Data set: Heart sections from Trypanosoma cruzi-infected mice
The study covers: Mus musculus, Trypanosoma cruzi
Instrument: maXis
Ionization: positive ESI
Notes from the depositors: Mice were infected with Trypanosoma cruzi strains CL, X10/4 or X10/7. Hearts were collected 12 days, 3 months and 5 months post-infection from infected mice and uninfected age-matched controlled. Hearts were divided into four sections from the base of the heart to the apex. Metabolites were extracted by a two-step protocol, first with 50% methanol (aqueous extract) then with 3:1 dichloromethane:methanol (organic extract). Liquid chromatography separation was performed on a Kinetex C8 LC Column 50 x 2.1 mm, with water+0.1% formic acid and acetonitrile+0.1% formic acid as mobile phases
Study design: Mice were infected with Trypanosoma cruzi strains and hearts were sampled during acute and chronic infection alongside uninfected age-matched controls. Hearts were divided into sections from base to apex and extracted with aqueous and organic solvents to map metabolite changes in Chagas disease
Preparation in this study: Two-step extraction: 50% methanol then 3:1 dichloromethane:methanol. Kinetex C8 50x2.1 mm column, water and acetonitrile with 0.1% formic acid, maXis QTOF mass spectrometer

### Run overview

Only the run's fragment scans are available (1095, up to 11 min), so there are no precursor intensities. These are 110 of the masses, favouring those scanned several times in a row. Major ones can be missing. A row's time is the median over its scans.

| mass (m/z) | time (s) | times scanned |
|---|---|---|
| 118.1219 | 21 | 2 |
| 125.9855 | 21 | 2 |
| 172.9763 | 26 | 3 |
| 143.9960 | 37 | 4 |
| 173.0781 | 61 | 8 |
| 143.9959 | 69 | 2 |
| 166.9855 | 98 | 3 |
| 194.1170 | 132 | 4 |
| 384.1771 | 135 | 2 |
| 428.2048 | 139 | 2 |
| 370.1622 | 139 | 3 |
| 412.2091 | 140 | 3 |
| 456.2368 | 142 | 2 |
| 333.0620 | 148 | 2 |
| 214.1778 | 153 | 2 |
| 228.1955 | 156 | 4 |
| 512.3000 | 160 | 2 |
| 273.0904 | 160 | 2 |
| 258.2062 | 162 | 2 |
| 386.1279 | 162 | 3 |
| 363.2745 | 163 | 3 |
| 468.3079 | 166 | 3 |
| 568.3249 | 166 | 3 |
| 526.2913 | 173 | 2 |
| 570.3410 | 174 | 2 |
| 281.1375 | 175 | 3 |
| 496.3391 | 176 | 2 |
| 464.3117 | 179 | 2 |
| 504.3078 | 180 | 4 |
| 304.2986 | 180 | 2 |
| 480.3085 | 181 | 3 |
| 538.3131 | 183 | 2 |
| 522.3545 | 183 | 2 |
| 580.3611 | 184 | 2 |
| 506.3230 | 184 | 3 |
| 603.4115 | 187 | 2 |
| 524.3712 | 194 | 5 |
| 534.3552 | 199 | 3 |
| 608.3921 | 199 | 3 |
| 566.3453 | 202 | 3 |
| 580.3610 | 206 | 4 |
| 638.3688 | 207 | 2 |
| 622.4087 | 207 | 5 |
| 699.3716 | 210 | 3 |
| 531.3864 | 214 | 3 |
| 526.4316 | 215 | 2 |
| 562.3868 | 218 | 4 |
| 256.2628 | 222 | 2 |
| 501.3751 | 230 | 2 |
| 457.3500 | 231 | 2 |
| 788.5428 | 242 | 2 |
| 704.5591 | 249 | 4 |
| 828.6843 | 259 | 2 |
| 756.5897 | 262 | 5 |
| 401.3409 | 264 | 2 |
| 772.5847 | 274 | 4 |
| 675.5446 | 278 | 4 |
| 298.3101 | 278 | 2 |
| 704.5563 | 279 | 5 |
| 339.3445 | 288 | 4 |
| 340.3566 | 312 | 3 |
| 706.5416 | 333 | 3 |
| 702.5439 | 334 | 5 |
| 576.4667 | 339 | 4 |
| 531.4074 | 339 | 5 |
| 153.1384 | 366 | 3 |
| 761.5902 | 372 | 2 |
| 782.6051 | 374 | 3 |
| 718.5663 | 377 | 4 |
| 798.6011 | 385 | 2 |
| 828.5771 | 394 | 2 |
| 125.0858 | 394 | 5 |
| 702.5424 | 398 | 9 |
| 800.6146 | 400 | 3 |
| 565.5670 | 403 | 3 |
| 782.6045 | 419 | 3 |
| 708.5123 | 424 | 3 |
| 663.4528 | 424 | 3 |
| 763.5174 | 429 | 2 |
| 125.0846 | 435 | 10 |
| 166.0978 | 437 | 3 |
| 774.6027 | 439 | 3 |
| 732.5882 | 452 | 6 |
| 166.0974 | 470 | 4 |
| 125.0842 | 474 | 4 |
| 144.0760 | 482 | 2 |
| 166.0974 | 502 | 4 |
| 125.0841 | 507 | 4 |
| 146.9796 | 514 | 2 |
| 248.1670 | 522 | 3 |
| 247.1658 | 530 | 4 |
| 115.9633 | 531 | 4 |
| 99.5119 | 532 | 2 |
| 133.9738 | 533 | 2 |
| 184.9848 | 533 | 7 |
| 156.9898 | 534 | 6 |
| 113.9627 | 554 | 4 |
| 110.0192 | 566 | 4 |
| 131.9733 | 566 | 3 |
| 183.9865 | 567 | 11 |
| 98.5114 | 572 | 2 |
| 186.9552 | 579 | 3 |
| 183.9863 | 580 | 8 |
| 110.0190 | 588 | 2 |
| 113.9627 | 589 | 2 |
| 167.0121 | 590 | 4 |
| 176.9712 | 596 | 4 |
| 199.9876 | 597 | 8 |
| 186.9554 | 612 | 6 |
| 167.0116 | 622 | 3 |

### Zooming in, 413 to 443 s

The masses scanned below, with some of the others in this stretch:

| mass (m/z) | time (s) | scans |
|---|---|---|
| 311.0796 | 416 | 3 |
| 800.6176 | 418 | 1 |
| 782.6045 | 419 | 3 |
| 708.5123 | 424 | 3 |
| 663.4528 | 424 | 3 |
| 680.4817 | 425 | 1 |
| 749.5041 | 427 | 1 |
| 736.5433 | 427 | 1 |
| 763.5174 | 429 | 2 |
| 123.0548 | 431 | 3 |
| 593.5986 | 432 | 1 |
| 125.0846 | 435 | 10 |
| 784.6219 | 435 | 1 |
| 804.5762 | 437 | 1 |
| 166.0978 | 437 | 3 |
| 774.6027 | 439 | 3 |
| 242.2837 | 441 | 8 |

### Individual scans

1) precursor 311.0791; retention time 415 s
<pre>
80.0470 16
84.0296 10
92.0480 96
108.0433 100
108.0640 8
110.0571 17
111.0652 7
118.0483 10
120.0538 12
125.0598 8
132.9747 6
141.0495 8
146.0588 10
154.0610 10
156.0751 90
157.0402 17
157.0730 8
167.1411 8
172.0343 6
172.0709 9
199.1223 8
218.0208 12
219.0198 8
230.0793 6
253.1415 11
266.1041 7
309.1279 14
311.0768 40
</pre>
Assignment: Formula C12H14N4O4S, ion [M+H]+. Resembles Sulfadimethoxine (COc1cc(NS(=O)(=O)c2ccc(N)cc2)nc(OC)n1) but not peak for peak; possibly an isomer. Belongs to Benzenoids / Benzene and substituted derivatives.
Peak formulas, by exact mass:
- 92.0480 C6H6N+
- 108.0433 C6H6NO+
- 125.0598 C7H9O2+ loss of C5H6N4O2S
- 154.0610 C6H8N3O2+ loss of C6H7NO2S
- 156.0751 C6H10N3O2+ loss of C6H5NO2S
- 172.0709 C6H10N3O3+ loss of C6H5NOS
- 218.0208 C6H8N3O4S+ loss of C6H7N
- 311.0768 C12H15N4O4S+ precursor

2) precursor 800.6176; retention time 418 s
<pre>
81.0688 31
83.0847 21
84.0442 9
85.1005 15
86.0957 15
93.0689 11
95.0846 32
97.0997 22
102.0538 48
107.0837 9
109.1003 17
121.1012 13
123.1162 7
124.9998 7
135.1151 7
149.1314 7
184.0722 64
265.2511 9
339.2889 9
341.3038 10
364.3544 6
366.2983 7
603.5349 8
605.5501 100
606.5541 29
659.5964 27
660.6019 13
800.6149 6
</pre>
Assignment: Best ion formula, uncertain: C45H87NO8P+. Class: Glycerophospholipids.
Peak formulas, by exact mass:
- 81.0688 C6H9+
- 83.0847 C6H11+
- 84.0442 C4H6NO+
- 85.1005 C6H13+
- 86.0957 C5H12N+
- 93.0689 C7H9+
- 95.0846 C7H11+
- 97.0997 C7H13+
- 102.0538 C4H8NO2+
- 107.0837 C8H11+
- 109.1003 C8H13+
- 121.1012 C9H13+
- 123.1162 C9H15+
- 135.1151 C10H15+
- 149.1314 C11H17+
- 265.2511 C18H33O+
- 339.2889 C21H39O3+
- 341.3038 C21H41O3+
- 364.3544 C24H46NO+
- 366.2983 C22H40NO3+
- 603.5349 C39H71O4+ loss of C6H16NO4P
- 605.5501 C39H73O4+ loss of C6H14NO4P
- 659.5964 C43H79O4+ loss of C2H8NO4P
- 800.6149 C45H87NO8P+ precursor

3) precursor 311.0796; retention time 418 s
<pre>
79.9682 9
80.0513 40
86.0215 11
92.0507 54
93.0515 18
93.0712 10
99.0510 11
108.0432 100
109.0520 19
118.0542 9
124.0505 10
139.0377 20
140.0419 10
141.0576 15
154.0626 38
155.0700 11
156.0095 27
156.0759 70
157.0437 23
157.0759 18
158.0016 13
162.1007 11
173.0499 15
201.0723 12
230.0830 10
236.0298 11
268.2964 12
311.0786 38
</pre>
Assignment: Tentatively Sulfadimethoxine, COc1cc(NS(=O)(=O)c2ccc(N)cc2)nc(OC)n1 (C12H14N4O4S, [M+H]+). Class: Benzene and substituted derivatives.
Candidates for C12H14N4O4S [M+H]+, with the chance of each:
- Sulfadimethoxine, COc1cc(NS(=O)(=O)c2ccc(N)cc2)nc(OC)n1 (0.61)
- Sulfadoxine, COc1ncnc(NS(=O)(=O)c2ccc(N)cc2)c1OC (0.21)
- sulphamoprine, COc1cc(OC)nc(NS(=O)(=O)c2ccc(N)cc2)n1 (0.14)
- none of these (0.04)
Peak formulas, by exact mass:
- 92.0507 C3H10NS+
- 108.0432 C6H6NO+
- 124.0505 C5H6N3O+ loss of C7H9NO3S
- 139.0377 C7H7O3+ loss of C5H8N4OS
- 155.0700 C8H11O3+ loss of C4H4N4OS
- 156.0095 C6H6NO2S+ loss of C6H9N3O2
- 156.0759 C6H10N3O2+ loss of C6H5NO2S
- 157.0437 C6H9N2OS+ loss of C6H6N2O3
- 157.0759 C10H9N2+ loss of C2H6N2O4S
- 158.0016 C4H4N3O2S+ loss of C8H11NO2
- 162.1007 C9H12N3+ loss of C3H3NO4S
- 311.0786 C12H15N4O4S+ precursor

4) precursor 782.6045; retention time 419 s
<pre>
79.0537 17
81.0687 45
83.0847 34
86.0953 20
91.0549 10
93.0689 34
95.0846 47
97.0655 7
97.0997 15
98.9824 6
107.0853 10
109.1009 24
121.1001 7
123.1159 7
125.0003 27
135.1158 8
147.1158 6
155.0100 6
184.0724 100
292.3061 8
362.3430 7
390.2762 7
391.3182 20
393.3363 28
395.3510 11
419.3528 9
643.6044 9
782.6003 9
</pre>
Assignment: Best ion formula, uncertain: C45H85NO7P+. Class: Glycerophospholipids.
Peak formulas, by exact mass:
- 79.0537 C6H7+
- 81.0687 C6H9+
- 83.0847 C6H11+
- 86.0953 C5H12N+
- 91.0549 C7H7+
- 93.0689 C7H9+
- 95.0846 C7H11+
- 97.0655 C6H9O+
- 97.0997 C7H13+
- 98.9824 H4O4P+
- 107.0853 C8H11+
- 109.1009 C8H13+
- 121.1001 C9H13+
- 123.1159 C9H15+
- 135.1158 C10H15+
- 147.1158 C11H15+
- 155.0100 C3H8O5P+
- 362.3430 C24H44NO+
- 391.3182 C25H43O3+
- 395.3510 C25H47O3+
- 643.6044 C43H79O3+ loss of C2H6NO4P
- 782.6003 C45H85NO7P+ precursor

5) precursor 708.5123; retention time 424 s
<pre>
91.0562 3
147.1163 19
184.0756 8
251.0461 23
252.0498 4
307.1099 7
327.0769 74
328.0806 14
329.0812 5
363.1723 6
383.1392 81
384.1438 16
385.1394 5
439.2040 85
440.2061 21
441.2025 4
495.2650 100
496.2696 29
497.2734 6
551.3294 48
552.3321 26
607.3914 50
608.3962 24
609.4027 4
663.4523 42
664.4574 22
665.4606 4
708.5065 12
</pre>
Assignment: Mass differences fit C2H7N to 663.4523. Small ions: 147.1163 C11H15+. No formula scored well. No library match.

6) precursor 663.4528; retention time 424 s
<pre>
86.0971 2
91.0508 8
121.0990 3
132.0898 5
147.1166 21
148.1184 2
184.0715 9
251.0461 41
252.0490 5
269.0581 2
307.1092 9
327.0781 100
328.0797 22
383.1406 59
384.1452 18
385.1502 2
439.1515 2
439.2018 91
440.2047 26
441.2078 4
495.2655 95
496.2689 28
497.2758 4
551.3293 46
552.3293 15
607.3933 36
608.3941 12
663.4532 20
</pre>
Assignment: [M+H]+ of C42H63O4P. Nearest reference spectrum Tris(2,4-di-tert-butylphenyl)phosphate, CC(C)(C)c1ccc(OP(=O)(Oc2ccc(C(C)(C)C)cc2C(C)(C)C)Oc2ccc(C(C)(C)C)cc2C(C)(C)C)c(C(C)(C)C)c1; the fit is partial, so an isomer is as likely. Class: Organic acids and derivatives > Organic phosphoric acids and derivatives.
Peak formulas, by exact mass:
- 383.1406 C22H24O4P+
- 439.2018 C26H32O4P+
- 495.2655 C30H40O4P+ loss of C12H24
- 497.2758 C30H42O4P+ loss of C12H22
- 551.3293 C34H48O4P+ loss of C8H16
- 607.3933 C38H56O4P+ loss of C4H8
- 663.4532 C42H64O4P+ precursor

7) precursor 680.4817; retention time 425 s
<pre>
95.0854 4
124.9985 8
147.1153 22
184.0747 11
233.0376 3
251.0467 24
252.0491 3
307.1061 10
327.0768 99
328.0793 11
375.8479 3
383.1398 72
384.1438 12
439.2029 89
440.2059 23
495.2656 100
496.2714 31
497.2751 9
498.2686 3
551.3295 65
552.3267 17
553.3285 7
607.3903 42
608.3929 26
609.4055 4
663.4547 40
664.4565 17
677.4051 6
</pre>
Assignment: Appears at about the same time as scan 6, and together they fit one molecule, C42H63O4P, as [M+H]+ there and [M+NH4]+ here. [M+NH4]+ of C42H63O4P, probably Tris(2,4-di-tert-butylphenyl)phosphate, CC(C)(C)c1ccc(OP(=O)(Oc2ccc(C(C)(C)C)cc2C(C)(C)C)Oc2ccc(C(C)(C)C)cc2C(C)(C)C)c(C(C)(C)C)c1. Class: Organic phosphoric acids and derivatives.
Candidates for C42H63O4P [M+NH4]+, with the chance of each:
- Tris(2,4-di-tert-butylphenyl)phosphate, CC(C)(C)c1ccc(OP(=O)(Oc2ccc(C(C)(C)C)cc2C(C)(C)C)Oc2ccc(C(C)(C)C)cc2C(C)(C)C)c(C(C)(C)C)c1 (0.71)
- none of these (0.29)
Peak formulas, by exact mass:
- 147.1153 C11H15+
- 307.1061 C16H20O4P+
- 383.1398 C22H24O4P+
- 439.2029 C26H32O4P+
- 495.2656 C30H40O4P+ loss of C12H27N
- 551.3295 C34H48O4P+ loss of C8H19N
- 607.3903 C38H56O4P+ loss of C4H11N
- 663.4547 C42H64O4P+ loss of NH3

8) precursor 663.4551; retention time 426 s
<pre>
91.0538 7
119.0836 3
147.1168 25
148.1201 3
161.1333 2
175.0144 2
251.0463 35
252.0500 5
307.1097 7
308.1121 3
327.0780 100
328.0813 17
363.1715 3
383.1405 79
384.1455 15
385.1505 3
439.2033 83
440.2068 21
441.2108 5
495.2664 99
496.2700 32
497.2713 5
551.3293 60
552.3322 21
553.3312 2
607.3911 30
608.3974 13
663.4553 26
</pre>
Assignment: Comes out with scan 7, and the two masses fit one molecule, C42H63O4P, as [M+NH4]+ there and [M+H]+ here. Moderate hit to Tris(2,4-di-tert-butylphenyl)phosphate, CC(C)(C)c1ccc(OP(=O)(Oc2ccc(C(C)(C)C)cc2C(C)(C)C)Oc2ccc(C(C)(C)C)cc2C(C)(C)C)c(C(C)(C)C)c1; C42H63O4P as [M+H]+. The formula is firmer than the structure. Belongs to Organic phosphoric acids and derivatives.
Peak formulas, by exact mass:
- 383.1405 C22H24O4P+
- 439.2033 C26H32O4P+
- 495.2664 C30H40O4P+ loss of C12H24
- 551.3293 C34H48O4P+ loss of C8H16
- 607.3911 C38H56O4P+ loss of C4H8
- 663.4553 C42H64O4P+ precursor

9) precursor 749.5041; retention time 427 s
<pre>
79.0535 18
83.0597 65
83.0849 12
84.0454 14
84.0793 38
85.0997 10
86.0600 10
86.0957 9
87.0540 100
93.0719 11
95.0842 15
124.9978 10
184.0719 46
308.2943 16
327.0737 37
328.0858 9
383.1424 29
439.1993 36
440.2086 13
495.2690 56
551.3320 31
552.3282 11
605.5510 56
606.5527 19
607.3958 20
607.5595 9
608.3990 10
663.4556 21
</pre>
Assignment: Small ions: 87.0540 C3H7N2O+, 86.0957 C5H12N+, 86.0600 C4H8NO+, 85.0997 C6H13+, 84.0793 C5H10N+, 84.0454 C4H6NO+, 83.0849 C6H11+. No formula scored well. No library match.

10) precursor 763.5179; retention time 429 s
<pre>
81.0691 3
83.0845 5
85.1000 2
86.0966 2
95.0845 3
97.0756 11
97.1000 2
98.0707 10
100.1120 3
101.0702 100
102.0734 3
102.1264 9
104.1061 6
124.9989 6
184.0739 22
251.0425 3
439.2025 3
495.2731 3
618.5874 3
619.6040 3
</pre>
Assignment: Small ions: 104.1061 C5H14NO+, 102.1264 C6H16N+, 101.0702 C4H9N2O+, 97.0756 C5H9N2+. No formula scored well. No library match.

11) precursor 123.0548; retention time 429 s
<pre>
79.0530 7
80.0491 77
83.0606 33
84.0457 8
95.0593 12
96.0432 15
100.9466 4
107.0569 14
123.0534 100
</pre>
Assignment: [M+H]+ of C6H6N2O, probably Nicotinamide, NC(=O)c1cccnc1. Class: Pyridines and derivatives.
Candidates for C6H6N2O [M+H]+, with the chance of each:
- Nicotinamide, NC(=O)c1cccnc1 (0.85)
- Isonicotinamide, NC(=O)c1ccncc1 (0.06)
- none of these (0.09)
Peak formulas, by exact mass:
- 80.0491 C5H6N+ loss of HNCO
- 95.0593 C5H7N2+ loss of CO
- 96.0432 C5H6NO+ loss of HCN
- 123.0534 C6H7N2O+ precursor

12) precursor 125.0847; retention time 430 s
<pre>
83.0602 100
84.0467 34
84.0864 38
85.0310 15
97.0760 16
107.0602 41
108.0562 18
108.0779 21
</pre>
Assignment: No formula scored well. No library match.

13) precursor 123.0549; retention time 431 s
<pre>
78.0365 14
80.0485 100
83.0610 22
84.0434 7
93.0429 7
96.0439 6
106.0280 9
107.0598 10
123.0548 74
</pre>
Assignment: Composition C6H7N2O+; not identified further. Class: Pyridines and derivatives.
Peak formulas, by exact mass:
- 80.0485 C5H6N+ loss of HNCO
- 84.0434 C4H6NO+ loss of C2HN
- 93.0429 C5H5N2+ loss of CH2O
- 96.0439 C5H6NO+ loss of HCN
- 106.0280 C6H4NO+ loss of NH3
- 123.0548 C6H7N2O+ precursor

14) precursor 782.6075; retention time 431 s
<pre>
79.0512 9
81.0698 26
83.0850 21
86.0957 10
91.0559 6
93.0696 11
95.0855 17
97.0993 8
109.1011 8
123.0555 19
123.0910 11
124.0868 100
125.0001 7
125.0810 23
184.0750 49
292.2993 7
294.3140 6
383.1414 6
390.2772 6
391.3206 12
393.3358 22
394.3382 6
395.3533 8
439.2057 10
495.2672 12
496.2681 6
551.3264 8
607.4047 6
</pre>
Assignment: Tentatively the lipid PE 40:2 (C45H86NO8P, [M+H-H2O]+).
Peak formulas, by exact mass:
- 81.0698 C6H9+
- 83.0850 C6H11+
- 86.0957 C5H12N+
- 93.0696 C7H9+
- 95.0855 C7H11+
- 97.0993 C7H13+
- 109.1011 C8H13+
- 292.2993 C20H38N+
- 294.3140 C20H40N+
- 391.3206 C25H43O3+
- 393.3358 C25H45O3+

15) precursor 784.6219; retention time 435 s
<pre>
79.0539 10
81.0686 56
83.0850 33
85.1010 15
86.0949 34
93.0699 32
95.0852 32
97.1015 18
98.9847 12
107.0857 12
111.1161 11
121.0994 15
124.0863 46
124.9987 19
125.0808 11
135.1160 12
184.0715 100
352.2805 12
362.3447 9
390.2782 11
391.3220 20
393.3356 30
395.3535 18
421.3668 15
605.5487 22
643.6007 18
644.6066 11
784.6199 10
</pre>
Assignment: Best ion formula, uncertain: C45H87NO7P+. Class: Glycerophospholipids.
Peak formulas, by exact mass:
- 79.0539 C6H7+
- 81.0686 C6H9+
- 83.0850 C6H11+
- 85.1010 C6H13+
- 86.0949 C5H12N+
- 93.0699 C7H9+
- 95.0852 C7H11+
- 97.1015 C7H13+
- 98.9847 H4O4P+
- 107.0857 C8H11+
- 111.1161 C8H15+
- 121.0994 C9H13+
- 135.1160 C10H15+
- 352.2805 C21H38NO3+
- 393.3356 C25H45O3+
- 421.3668 C27H49O3+
- 605.5487 C39H73O4+ loss of C6H14NO3P
- 643.6007 C43H79O3+ loss of C2H8NO4P
- 644.6066 C39H83NO3P+ loss of C6H4O4
- 784.6199 C45H87NO7P+ precursor

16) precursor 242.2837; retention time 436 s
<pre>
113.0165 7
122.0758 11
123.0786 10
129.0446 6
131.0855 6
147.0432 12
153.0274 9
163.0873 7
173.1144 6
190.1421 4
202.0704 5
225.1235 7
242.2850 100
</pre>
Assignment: Composition C16H36N+; not identified further. This scan alone may not settle the call.

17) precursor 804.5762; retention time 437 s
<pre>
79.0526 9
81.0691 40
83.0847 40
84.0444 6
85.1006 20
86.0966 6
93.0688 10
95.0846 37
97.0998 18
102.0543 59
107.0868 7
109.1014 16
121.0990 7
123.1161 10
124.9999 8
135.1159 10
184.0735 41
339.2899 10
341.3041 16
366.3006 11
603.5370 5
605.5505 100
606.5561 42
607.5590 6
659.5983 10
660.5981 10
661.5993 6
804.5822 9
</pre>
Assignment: C43H83NO10P+; most likely C43H82NO10P as [M+H]+. No structure assigned. Class: Glycerophospholipids.
Peak formulas, by exact mass:
- 79.0526 C6H7+
- 81.0691 C6H9+
- 83.0847 C6H11+
- 84.0444 C4H6NO+
- 85.1006 C6H13+
- 86.0966 C5H12N+
- 93.0688 C7H9+
- 95.0846 C7H11+
- 97.0998 C7H13+
- 102.0543 C4H8NO2+
- 109.1014 C8H13+
- 121.0990 C9H13+
- 123.1161 C9H15+
- 135.1159 C10H15+
- 341.3041 C21H41O3+
- 366.3006 C22H40NO3+
- 605.5505 C39H73O4+ loss of C4H10NO6P
- 661.5993 C39H81O7+ loss of C4H2NO3P

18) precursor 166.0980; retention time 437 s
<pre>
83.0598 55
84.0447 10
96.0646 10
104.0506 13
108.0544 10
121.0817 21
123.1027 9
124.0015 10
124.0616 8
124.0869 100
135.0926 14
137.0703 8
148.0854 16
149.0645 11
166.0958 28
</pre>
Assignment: Best ion formula, uncertain: C8H12N3O+.
Peak formulas, by exact mass:
- 83.0598 C4H7N2+ loss of C4H5NO
- 84.0447 C4H6NO+ loss of C4H6N2
- 108.0544 C5H6N3+ loss of C3H6O
- 124.0869 C6H10N3+ loss of C2H2O
- 137.0703 C7H9N2O+ loss of CH3N
- 148.0854 C8H10N3+ loss of H2O
- 166.0958 C8H12N3O+ precursor

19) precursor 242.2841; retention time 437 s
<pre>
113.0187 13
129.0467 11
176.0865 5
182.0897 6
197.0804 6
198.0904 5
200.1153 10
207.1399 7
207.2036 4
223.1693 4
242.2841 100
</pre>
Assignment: Best ion formula, uncertain: C16H36N+.

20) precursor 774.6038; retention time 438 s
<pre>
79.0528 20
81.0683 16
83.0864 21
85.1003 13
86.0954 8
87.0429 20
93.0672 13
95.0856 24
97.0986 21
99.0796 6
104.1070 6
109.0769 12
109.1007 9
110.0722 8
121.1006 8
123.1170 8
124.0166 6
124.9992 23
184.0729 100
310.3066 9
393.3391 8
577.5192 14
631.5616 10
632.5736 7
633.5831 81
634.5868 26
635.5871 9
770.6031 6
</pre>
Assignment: Best ion formula, uncertain: C43H85NO8P+. Class: Glycerophospholipids.
Peak formulas, by exact mass:
- 79.0528 C6H7+
- 81.0683 C6H9+
- 83.0864 C6H11+
- 85.1003 C6H13+
- 86.0954 C5H12N+
- 87.0429 C4H7O2+
- 95.0856 C7H11+
- 99.0796 C6H11O+
- 104.1070 C5H14NO+
- 109.1007 C8H13+
- 121.1006 C9H13+
- 123.1170 C9H15+
- 310.3066 C20H40NO+
- 577.5192 C37H69O4+ loss of C6H16NO4P
- 631.5616 C41H75O4+
- 633.5831 C41H77O4+ loss of C2H8NO4P

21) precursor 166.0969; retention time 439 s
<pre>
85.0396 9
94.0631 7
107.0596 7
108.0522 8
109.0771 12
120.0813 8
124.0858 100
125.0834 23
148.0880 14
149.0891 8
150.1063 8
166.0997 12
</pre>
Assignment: C8H12N3O+; most likely C8H11N3O as [M+H]+. No structure assigned.
Candidates for C8H11N3O [M+H]+, with the chance of each:
- N-(2,5-dimethylpyrimidin-4-yl)acetamide, CC(=O)Nc1nc(C)ncc1C (in silico) (0.09)
- CC(=O)Nc1cnc(C)nc1C (in silico) (0.04)
- CC(=O)Nc1nc(C)cnc1C (in silico) (0.04)
- none of these (0.83)
Peak formulas, by exact mass:
- 85.0396 C3H5N2O+ loss of C5H7N
- 94.0631 C6H8N+ loss of C2H4N2O
- 107.0596 C6H7N2+ loss of C2H5NO
- 124.0858 C6H10N3+ loss of C2H2O

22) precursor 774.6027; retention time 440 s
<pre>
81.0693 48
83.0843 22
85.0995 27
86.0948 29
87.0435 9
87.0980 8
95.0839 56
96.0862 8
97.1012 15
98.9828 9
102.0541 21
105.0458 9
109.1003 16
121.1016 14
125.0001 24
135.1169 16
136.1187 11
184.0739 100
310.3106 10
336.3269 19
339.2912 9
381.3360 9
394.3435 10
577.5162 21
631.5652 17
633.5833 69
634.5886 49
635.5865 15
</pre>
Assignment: Composition C43H85NO8P+; not identified further. Class: Glycerophospholipids.
Peak formulas, by exact mass:
- 81.0693 C6H9+
- 83.0843 C6H11+
- 85.0995 C6H13+
- 86.0948 C5H12N+
- 87.0435 C4H7O2+
- 95.0839 C7H11+
- 97.1012 C7H13+
- 98.9828 H4O4P+
- 102.0541 C4H8NO2+
- 109.1003 C8H13+
- 121.1016 C9H13+
- 135.1169 C10H15+
- 310.3106 C20H40NO+
- 336.3269 C22H42NO+
- 381.3360 C24H45O3+
- 577.5162 C37H69O4+ loss of C6H16NO4P
- 631.5652 C41H75O4+
- 633.5833 C41H77O4+ loss of C2H8NO4P
- 634.5886 C37H81NO4P+ loss of C6H4O4

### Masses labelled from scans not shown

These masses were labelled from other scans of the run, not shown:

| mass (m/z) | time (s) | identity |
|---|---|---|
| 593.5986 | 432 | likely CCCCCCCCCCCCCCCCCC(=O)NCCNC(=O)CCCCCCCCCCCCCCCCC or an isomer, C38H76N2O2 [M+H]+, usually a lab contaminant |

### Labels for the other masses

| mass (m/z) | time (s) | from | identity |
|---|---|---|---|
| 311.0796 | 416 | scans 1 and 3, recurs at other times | tentatively Sulfadimethoxine or an isomer, C12H14N4O4S [M+H]+, often an added standard (perhaps background, or a peak's tail) |
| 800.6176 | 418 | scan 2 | tentatively C45H87NO8P+ |
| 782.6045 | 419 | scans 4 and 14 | tentatively PE 40:2, C45H86NO8P [M+H-H2O]+ |
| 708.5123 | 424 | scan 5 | no label |
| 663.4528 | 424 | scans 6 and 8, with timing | probably [M+H]+ of the molecule that gives 680.4817 (likely Tris(2,4-di-tert-butylphenyl)phosphate), usually a lab contaminant |
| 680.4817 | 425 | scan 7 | likely Tris(2,4-di-tert-butylphenyl)phosphate, C42H63O4P [M+NH4]+, usually a lab contaminant |
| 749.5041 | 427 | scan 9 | no label |
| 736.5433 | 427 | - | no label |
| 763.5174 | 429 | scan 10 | no label |
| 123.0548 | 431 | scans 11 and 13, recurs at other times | likely Nicotinamide, C6H6N2O [M+H]+ (perhaps background, or a peak's tail) |
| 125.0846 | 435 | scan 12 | no label |
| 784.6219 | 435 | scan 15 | tentatively C45H87NO7P+ |
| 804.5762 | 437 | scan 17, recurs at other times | probably C43H82NO10P [M+H]+ (perhaps background, or a peak's tail) |
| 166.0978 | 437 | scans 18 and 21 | probably C8H11N3O [M+H]+ |
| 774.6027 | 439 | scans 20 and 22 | tentatively C43H85NO8P+ |
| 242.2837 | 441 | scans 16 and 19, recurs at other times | probably C16H36N+ (perhaps background, or a peak's tail) |

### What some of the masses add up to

- At 425 s, 2 masses probably come from one molecule, likely Tris(2,4-di-tert-butylphenyl)phosphate (C42H63O4P), usually a lab contaminant: 680.4817 [M+NH4]+ and 663.4528 [M+H]+.